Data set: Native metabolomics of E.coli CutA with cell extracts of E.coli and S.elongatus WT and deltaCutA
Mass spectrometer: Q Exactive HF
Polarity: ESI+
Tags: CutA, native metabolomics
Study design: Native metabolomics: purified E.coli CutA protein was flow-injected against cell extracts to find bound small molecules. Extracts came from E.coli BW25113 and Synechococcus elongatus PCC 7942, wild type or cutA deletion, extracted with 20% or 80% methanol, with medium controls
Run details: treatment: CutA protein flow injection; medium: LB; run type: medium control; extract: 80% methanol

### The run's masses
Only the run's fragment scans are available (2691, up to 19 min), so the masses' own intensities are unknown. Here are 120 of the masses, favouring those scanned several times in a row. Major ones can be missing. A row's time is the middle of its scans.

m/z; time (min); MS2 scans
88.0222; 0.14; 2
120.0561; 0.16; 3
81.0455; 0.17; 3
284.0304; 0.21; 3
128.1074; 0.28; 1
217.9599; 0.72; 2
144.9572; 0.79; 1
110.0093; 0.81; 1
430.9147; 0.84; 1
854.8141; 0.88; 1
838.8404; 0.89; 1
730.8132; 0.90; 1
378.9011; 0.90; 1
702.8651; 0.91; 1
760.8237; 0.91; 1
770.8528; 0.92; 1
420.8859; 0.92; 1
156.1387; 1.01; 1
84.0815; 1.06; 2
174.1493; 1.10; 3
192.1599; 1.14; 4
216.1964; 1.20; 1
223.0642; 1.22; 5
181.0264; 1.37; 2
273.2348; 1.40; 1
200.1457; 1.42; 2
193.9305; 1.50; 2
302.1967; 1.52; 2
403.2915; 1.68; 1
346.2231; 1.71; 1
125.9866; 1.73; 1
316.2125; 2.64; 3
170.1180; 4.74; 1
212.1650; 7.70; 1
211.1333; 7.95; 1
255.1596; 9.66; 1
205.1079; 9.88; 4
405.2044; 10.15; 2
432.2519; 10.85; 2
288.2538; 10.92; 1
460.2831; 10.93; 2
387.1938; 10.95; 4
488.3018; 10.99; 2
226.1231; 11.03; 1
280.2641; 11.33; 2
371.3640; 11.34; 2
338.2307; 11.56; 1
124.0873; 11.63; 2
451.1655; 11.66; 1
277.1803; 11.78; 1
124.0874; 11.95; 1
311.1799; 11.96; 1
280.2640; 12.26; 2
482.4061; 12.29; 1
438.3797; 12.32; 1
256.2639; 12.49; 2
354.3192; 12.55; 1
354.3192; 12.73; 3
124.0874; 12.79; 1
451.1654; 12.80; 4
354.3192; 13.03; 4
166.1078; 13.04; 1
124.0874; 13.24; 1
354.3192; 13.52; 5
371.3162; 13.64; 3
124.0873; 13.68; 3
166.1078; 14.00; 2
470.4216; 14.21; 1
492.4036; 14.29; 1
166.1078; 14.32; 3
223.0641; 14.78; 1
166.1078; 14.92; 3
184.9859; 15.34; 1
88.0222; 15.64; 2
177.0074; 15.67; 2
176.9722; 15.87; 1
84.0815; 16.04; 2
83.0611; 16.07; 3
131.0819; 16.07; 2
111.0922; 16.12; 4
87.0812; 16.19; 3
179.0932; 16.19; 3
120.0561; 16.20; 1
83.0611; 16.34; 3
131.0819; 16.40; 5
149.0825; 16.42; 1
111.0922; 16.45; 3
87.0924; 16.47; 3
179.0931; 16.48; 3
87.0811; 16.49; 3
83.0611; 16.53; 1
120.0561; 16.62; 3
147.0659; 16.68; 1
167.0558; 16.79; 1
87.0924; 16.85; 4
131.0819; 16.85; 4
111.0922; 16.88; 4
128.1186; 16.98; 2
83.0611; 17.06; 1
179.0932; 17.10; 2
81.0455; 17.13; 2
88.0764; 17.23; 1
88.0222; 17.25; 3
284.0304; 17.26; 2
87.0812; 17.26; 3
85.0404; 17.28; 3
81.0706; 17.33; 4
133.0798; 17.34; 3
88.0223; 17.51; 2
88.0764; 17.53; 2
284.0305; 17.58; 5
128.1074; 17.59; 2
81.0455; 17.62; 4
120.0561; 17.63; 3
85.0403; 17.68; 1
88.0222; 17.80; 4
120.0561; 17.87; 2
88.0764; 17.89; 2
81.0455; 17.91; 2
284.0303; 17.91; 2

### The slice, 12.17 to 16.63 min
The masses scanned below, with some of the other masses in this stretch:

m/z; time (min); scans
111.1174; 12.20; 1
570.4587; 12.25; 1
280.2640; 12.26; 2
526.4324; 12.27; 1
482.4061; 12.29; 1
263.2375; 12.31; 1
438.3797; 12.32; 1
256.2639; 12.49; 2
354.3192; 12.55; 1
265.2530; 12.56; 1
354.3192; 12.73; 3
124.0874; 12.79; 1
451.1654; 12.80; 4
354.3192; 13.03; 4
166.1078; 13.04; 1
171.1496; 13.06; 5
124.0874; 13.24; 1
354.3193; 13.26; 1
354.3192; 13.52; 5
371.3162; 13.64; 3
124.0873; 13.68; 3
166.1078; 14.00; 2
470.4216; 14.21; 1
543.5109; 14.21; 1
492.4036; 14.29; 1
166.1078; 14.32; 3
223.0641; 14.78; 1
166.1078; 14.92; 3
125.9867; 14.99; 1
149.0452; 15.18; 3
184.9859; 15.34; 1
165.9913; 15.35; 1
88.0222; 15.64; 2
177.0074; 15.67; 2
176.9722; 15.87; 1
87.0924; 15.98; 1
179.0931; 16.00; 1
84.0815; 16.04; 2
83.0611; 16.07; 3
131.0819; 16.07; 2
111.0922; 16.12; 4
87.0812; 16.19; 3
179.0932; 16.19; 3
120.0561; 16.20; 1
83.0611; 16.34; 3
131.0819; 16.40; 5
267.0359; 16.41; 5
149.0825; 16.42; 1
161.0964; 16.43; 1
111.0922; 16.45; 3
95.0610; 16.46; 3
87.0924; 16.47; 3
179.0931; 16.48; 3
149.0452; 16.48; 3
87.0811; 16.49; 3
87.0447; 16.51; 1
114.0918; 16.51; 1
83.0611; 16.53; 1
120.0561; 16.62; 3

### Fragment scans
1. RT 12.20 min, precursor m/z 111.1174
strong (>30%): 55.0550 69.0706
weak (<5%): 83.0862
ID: Ion formula C8H15+; adduct and structure open.
Assigned peaks: m/z 55.0550 C4H7+ (C4H8 lost); m/z 69.0706 C5H9+ (C3H6 lost); m/z 83.0862 C6H11+ (C2H4 lost)

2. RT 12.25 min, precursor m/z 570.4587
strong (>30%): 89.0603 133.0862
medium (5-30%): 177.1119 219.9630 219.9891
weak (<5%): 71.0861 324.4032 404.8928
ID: Likely formula C29H60O9 ([M+NH4]+, ion C29H64NO9+). Likely class: Organooxygen compounds.
Structure candidates for C29H60O9 [M+NH4]+, most likely first: 26% CCCCCCCCCCCC(C)OCCOCCOCCOCCOCCOCCOCCOCCO; 14% CCCCCCCCCCCCCOCCOCCOCCOCCOCCOCCOCCOCCO; 4% CCCCCCCCCCC(CC)OCCOCCOCCOCCOCCOCCOCCOCCO (in silico); 3% CCCCCCC(CCCCCC)OCCOCCOCCOCCOCCOCCOCCOCCO (in silico); 53% something else
Assigned peaks: m/z 71.0861 C5H11+; m/z 89.0603 C4H9O2+; m/z 133.0862 C6H13O3+

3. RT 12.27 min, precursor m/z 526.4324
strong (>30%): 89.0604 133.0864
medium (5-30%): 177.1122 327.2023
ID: Likely formula C27H56O8 ([M+NH4]+, ion C27H60NO8+). Likely class: Organooxygen compounds.
Structure candidates for C27H56O8 [M+NH4]+, most likely first: 19% CCCCCCCCCCCCCOCCOCCOCCOCCOCCOCCOCCO; 10% CCCCCCCCCCCC(C)OCCOCCOCCOCCOCCOCCOCCO (in silico); 71% something else
Assigned peaks: m/z 327.2023 C14H31O8+

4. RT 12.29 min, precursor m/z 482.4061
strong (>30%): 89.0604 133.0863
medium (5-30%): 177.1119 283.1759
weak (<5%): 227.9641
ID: Likely formula C25H52O7 ([M+NH4]+, ion C25H56NO7+). Likely class: Organooxygen compounds.
Structure candidates for C25H52O7 [M+NH4]+, most likely first: 28% CCCCCCCCCCCCCOCCOCCOCCOCCOCCOCCO; 6% CCCCCCCCCCCC(C)OCCOCCOCCOCCOCCOCCO (in silico); 66% something else
Assigned peaks: m/z 283.1759 C12H27O7+

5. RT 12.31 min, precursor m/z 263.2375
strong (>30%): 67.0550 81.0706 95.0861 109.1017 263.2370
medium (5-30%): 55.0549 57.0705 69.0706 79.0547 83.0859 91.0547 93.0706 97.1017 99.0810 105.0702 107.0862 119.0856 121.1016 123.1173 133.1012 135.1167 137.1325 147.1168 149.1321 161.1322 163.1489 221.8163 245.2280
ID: Ion formula C18H31O+; adduct and structure open. Likely class: Fatty Acyls.
Assigned peaks: m/z 55.0549 C4H7+; m/z 57.0705 C4H9+; m/z 67.0550 C5H7+; m/z 69.0706 C5H9+; m/z 79.0547 C6H7+; m/z 81.0706 C6H9+; m/z 83.0859 C6H11+; m/z 91.0547 C7H7+; m/z 93.0706 C7H9+; m/z 95.0861 C7H11+; m/z 97.1017 C7H13+; m/z 99.0810 C6H11O+; m/z 105.0702 C8H9+; m/z 107.0862 C8H11+; m/z 109.1017 C8H13+; m/z 119.0856 C9H11+; m/z 121.1016 C9H13+; m/z 123.1173 C9H15+; m/z 133.1012 C10H13+; m/z 135.1167 C10H15+; m/z 137.1325 C10H17+; m/z 147.1168 C11H15+; m/z 163.1489 C12H19+; m/z 245.2280 C18H29+ (H2O lost); m/z 263.2370 C18H31O+ precursor

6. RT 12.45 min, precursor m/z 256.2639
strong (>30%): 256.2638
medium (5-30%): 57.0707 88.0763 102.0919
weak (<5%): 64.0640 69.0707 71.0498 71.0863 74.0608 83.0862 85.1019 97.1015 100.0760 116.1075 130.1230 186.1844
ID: Neutral formula C16H33NO ([M+H]+); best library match Palmitamide, SMILES NC(=O)CCCCCCCCCCCCCCC. In shorthand, FA 16:0 amide. The spectrum does not place double bonds or branches.
Assigned peaks: m/z 57.0707 C4H9+; m/z 69.0707 C5H9+; m/z 71.0498 C4H7O+; m/z 71.0863 C5H11+; m/z 74.0608 C3H8NO+; m/z 83.0862 C6H11+; m/z 85.1019 C6H13+; m/z 88.0763 C4H10NO+; m/z 97.1015 C7H13+; m/z 100.0760 C5H10NO+; m/z 102.0919 C5H12NO+; m/z 116.1075 C6H14NO+; m/z 130.1230 C7H16NO+; m/z 256.2638 C16H34NO+ precursor

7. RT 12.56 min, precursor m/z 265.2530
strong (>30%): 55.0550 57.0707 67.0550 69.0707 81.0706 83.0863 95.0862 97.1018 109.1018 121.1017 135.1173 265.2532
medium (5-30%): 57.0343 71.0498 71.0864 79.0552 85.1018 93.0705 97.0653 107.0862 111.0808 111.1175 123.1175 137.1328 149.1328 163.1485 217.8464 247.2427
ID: Ion formula C18H33O+; adduct and structure open. Likely class: Fatty Acyls.
Assigned peaks: m/z 55.0550 C4H7+; m/z 57.0343 C3H5O+; m/z 57.0707 C4H9+; m/z 67.0550 C5H7+; m/z 69.0707 C5H9+; m/z 71.0498 C4H7O+; m/z 71.0864 C5H11+; m/z 79.0552 C6H7+; m/z 81.0706 C6H9+; m/z 83.0863 C6H11+; m/z 85.1018 C6H13+; m/z 93.0705 C7H9+; m/z 95.0862 C7H11+; m/z 97.0653 C6H9O+; m/z 97.1018 C7H13+; m/z 107.0862 C8H11+; m/z 109.1018 C8H13+; m/z 111.0808 C7H11O+; m/z 111.1175 C8H15+; m/z 121.1017 C9H13+; m/z 123.1175 C9H15+; m/z 135.1173 C10H15+; m/z 137.1328 C10H17+; m/z 149.1328 C11H17+; m/z 163.1485 C12H19+; m/z 247.2427 C18H31+ (H2O lost); m/z 265.2532 C18H33O+ precursor

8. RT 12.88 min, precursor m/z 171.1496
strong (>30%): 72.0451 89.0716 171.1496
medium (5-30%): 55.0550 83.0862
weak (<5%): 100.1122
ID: Likely formula C9H18N2O ([M+H]+, ion C9H19N2O+).
Structure candidates for C9H18N2O [M+H]+, most likely first: 28% 3-Cyclohexyl-1,1-dimethylurea, CN(C)C(=O)NC1CCCCC1; 72% something else
Assigned peaks: m/z 55.0550 C4H7+; m/z 72.0451 C3H6NO+ (C6H13N lost); m/z 83.0862 C6H11+ (C3H8N2O lost); m/z 89.0716 C3H9N2O+ (C6H10 lost); m/z 100.1122 C6H14N+ (C3H5NO lost); m/z 171.1496 C9H19N2O+ precursor

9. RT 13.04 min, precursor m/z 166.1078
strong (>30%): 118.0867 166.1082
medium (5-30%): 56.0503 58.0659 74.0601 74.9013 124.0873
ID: Ion formula C6H16NO4+; adduct and structure open. Likely class: Organonitrogen compounds.
Structure candidates for C6H15NO4 [M+H]+, most likely first: 37% 2-hydroxy-N,N-bis(2-hydroxyethyl)ethanamine oxide, [O-][N+](CCO)(CCO)CCO; 63% something else
Assigned peaks: m/z 56.0503 C3H6N+; m/z 58.0659 C3H8N+; m/z 74.0601 C3H8NO+ (C3H8O3 lost); m/z 118.0867 C5H12NO2+ (CH4O2 lost); m/z 166.1082 C6H16NO4+ precursor

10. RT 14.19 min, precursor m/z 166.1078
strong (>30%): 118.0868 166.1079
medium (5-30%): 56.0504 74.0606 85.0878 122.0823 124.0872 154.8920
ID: Ion formula C6H16NO4+; adduct and structure open.
Structure candidates for C6H15NO4 [M+H]+, most likely first: 51% 2-hydroxy-N,N-bis(2-hydroxyethyl)ethanamine oxide, [O-][N+](CCO)(CCO)CCO; 49% something else
Assigned peaks: m/z 56.0504 C3H6N+; m/z 74.0606 C3H8NO+ (C3H8O3 lost); m/z 118.0868 C5H12NO2+ (CH4O2 lost); m/z 122.0823 C4H12NO3+ (C2H4O lost); m/z 166.1079 C6H16NO4+ precursor

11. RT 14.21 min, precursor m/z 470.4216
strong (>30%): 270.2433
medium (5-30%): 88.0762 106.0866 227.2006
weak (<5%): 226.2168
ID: Ion formula C28H56NO4+; adduct and structure open. Likely class: Fatty Acyls.
Assigned peaks: m/z 88.0762 C4H10NO+; m/z 106.0866 C4H12NO2+; m/z 226.2168 C14H28NO+; m/z 270.2433 C16H32NO2+

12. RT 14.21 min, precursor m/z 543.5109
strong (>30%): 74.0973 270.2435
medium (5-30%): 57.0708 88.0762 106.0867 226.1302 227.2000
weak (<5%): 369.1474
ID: Likely formula C32H63NO4 ([M+NH4]+, ion C32H67N2O4+).
Structure candidates for C32H63NO4 [M+NH4]+, most likely first: 20% CCCCCCCCCCCCCCCC(=O)OCCN(CCO)C(=O)CCCCCCCCCCC (in silico); 80% something else
Assigned peaks: m/z 57.0708 C4H9+; m/z 74.0973 C4H12N+; m/z 88.0762 C4H10NO+; m/z 106.0867 C4H12NO2+; m/z 270.2435 C16H32NO2+

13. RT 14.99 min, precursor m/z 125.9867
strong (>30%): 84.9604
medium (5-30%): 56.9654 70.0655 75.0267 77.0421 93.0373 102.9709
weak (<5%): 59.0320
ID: Likely inorganic or metal-containing ion.

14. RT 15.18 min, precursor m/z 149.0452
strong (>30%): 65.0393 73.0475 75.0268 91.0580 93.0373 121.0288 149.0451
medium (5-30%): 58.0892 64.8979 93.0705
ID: No formula scored well. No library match.

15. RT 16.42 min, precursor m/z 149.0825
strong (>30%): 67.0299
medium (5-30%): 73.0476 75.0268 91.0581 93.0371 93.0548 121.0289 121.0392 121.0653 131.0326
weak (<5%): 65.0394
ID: Best ion formula, uncertain: C7H9N4+.
Assigned peaks: m/z 65.0394 C5H5+ (C2H4N4 lost); m/z 67.0299 C3H3N2+ (C4H6N2 lost)

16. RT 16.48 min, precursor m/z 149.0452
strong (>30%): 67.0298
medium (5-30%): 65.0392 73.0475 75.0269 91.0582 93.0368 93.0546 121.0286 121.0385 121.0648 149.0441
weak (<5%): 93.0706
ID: Low-mass fragments fit 93.0546 C3H9O3+, 67.0298 C3H3N2+. No formula scored well. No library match.

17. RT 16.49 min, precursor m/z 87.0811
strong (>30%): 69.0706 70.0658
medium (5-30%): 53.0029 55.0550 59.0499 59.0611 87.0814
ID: Losses from the precursor: H2O to 69.0706, C2H4 to 59.0499, CH4O to 55.0550. Low-mass fragments fit 69.0706 C5H9+, 59.0611 C2H7N2+, 59.0499 C3H7O+, 55.0550 C4H7+. No formula scored well. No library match.

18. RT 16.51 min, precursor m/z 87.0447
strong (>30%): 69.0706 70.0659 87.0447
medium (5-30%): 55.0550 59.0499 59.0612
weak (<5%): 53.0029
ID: Losses from the precursor: CO to 59.0499. Low-mass fragments fit 59.0499 C3H7O+, 55.0550 C4H7+. No formula scored well. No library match.

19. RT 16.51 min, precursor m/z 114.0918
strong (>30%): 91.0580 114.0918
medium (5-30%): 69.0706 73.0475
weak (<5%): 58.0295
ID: Ion formula C6H12NO+; adduct and structure open.

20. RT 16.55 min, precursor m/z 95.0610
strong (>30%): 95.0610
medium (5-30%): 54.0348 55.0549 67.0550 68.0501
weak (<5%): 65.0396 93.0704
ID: Ion formula C5H7N2+; adduct and structure open.
Assigned peaks: m/z 54.0348 C3H4N+ (C2H3N lost); m/z 55.0549 C4H7+ (CN2 lost); m/z 68.0501 C4H6N+ (HCN lost); m/z 95.0610 C5H7N2+ precursor

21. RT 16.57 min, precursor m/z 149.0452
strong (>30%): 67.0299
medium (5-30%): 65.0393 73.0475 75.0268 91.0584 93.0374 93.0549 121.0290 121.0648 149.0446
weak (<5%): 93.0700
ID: Low-mass fragments fit 93.0549 C3H9O3+, 67.0299 C3H3N2+. No formula scored well. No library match.

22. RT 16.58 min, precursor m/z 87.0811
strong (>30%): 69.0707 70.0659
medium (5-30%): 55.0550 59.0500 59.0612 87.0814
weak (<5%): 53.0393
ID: Losses from the precursor: H2O to 69.0707, C2H4 to 59.0500, CH4O to 55.0550. Low-mass fragments fit 69.0707 C5H9+, 59.0612 C2H7N2+, 59.0500 C3H7O+, 55.0550 C4H7+. No formula scored well. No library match.

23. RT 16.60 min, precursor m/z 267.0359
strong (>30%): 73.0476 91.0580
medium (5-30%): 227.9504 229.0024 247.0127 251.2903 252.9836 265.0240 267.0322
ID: Likely metal adduct ion. A better scan would help confirm this.

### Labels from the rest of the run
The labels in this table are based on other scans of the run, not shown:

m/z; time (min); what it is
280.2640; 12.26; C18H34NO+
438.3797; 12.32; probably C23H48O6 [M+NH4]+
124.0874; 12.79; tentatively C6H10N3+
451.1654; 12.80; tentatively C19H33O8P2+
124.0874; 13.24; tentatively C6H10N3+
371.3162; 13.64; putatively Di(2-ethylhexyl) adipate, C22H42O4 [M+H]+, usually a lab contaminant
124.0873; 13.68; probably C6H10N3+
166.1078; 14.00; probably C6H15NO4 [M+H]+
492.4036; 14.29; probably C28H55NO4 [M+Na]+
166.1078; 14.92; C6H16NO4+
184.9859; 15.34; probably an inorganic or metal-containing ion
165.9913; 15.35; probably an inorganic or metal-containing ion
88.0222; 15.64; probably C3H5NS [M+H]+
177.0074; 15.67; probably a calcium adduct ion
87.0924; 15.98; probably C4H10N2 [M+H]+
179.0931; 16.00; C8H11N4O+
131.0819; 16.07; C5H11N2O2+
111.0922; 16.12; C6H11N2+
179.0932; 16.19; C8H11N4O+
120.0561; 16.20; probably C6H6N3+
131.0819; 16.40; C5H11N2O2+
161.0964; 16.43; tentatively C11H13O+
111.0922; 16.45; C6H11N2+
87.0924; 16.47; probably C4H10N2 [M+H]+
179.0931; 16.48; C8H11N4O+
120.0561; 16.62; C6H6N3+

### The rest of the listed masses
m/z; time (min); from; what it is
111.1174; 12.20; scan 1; C8H15+
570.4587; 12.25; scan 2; probably C29H60O9 [M+NH4]+
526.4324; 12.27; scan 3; probably C27H56O8 [M+NH4]+
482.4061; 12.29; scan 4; probably C25H52O7 [M+NH4]+
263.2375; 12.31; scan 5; C18H31O+
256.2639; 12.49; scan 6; putatively Palmitamide or an isomer, C16H33NO [M+H]+, usually a lab contaminant
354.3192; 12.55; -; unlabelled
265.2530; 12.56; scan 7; C18H33O+
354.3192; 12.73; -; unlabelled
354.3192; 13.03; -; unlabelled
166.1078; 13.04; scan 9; C6H16NO4+
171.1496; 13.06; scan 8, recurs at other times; probably C9H18N2O [M+H]+ (perhaps background, or a peak's tail)
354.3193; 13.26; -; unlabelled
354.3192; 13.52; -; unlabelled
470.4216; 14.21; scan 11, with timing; probably [M+H]+ of the molecule that gives 492.4036 (C28H55NO4)
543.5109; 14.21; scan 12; probably C32H63NO4 [M+NH4]+
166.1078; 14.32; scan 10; C6H16NO4+
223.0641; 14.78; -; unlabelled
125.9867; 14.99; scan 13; probably an inorganic or metal-containing ion
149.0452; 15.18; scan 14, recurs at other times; unlabelled (perhaps background, or a peak's tail)
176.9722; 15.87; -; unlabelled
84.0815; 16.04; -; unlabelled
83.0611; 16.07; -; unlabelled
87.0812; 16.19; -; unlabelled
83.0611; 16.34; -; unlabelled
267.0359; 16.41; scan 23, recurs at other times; probably a metal adduct ion (perhaps background, or a peak's tail)
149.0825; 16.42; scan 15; tentatively C7H9N4+
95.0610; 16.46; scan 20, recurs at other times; C5H7N2+ (perhaps background, or a peak's tail)
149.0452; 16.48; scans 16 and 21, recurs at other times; unlabelled (perhaps background, or a peak's tail)
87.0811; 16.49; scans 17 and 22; unlabelled
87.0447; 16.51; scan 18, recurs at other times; unlabelled (perhaps background, or a peak's tail)
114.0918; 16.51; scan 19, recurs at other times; probably C6H12NO+ (perhaps background, or a peak's tail)
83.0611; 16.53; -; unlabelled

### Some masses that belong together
- At 14.29 min, 2 masses probably come from one molecule, C28H55NO4: 492.4036 [M+Na]+ and 470.4216 [M+H]+.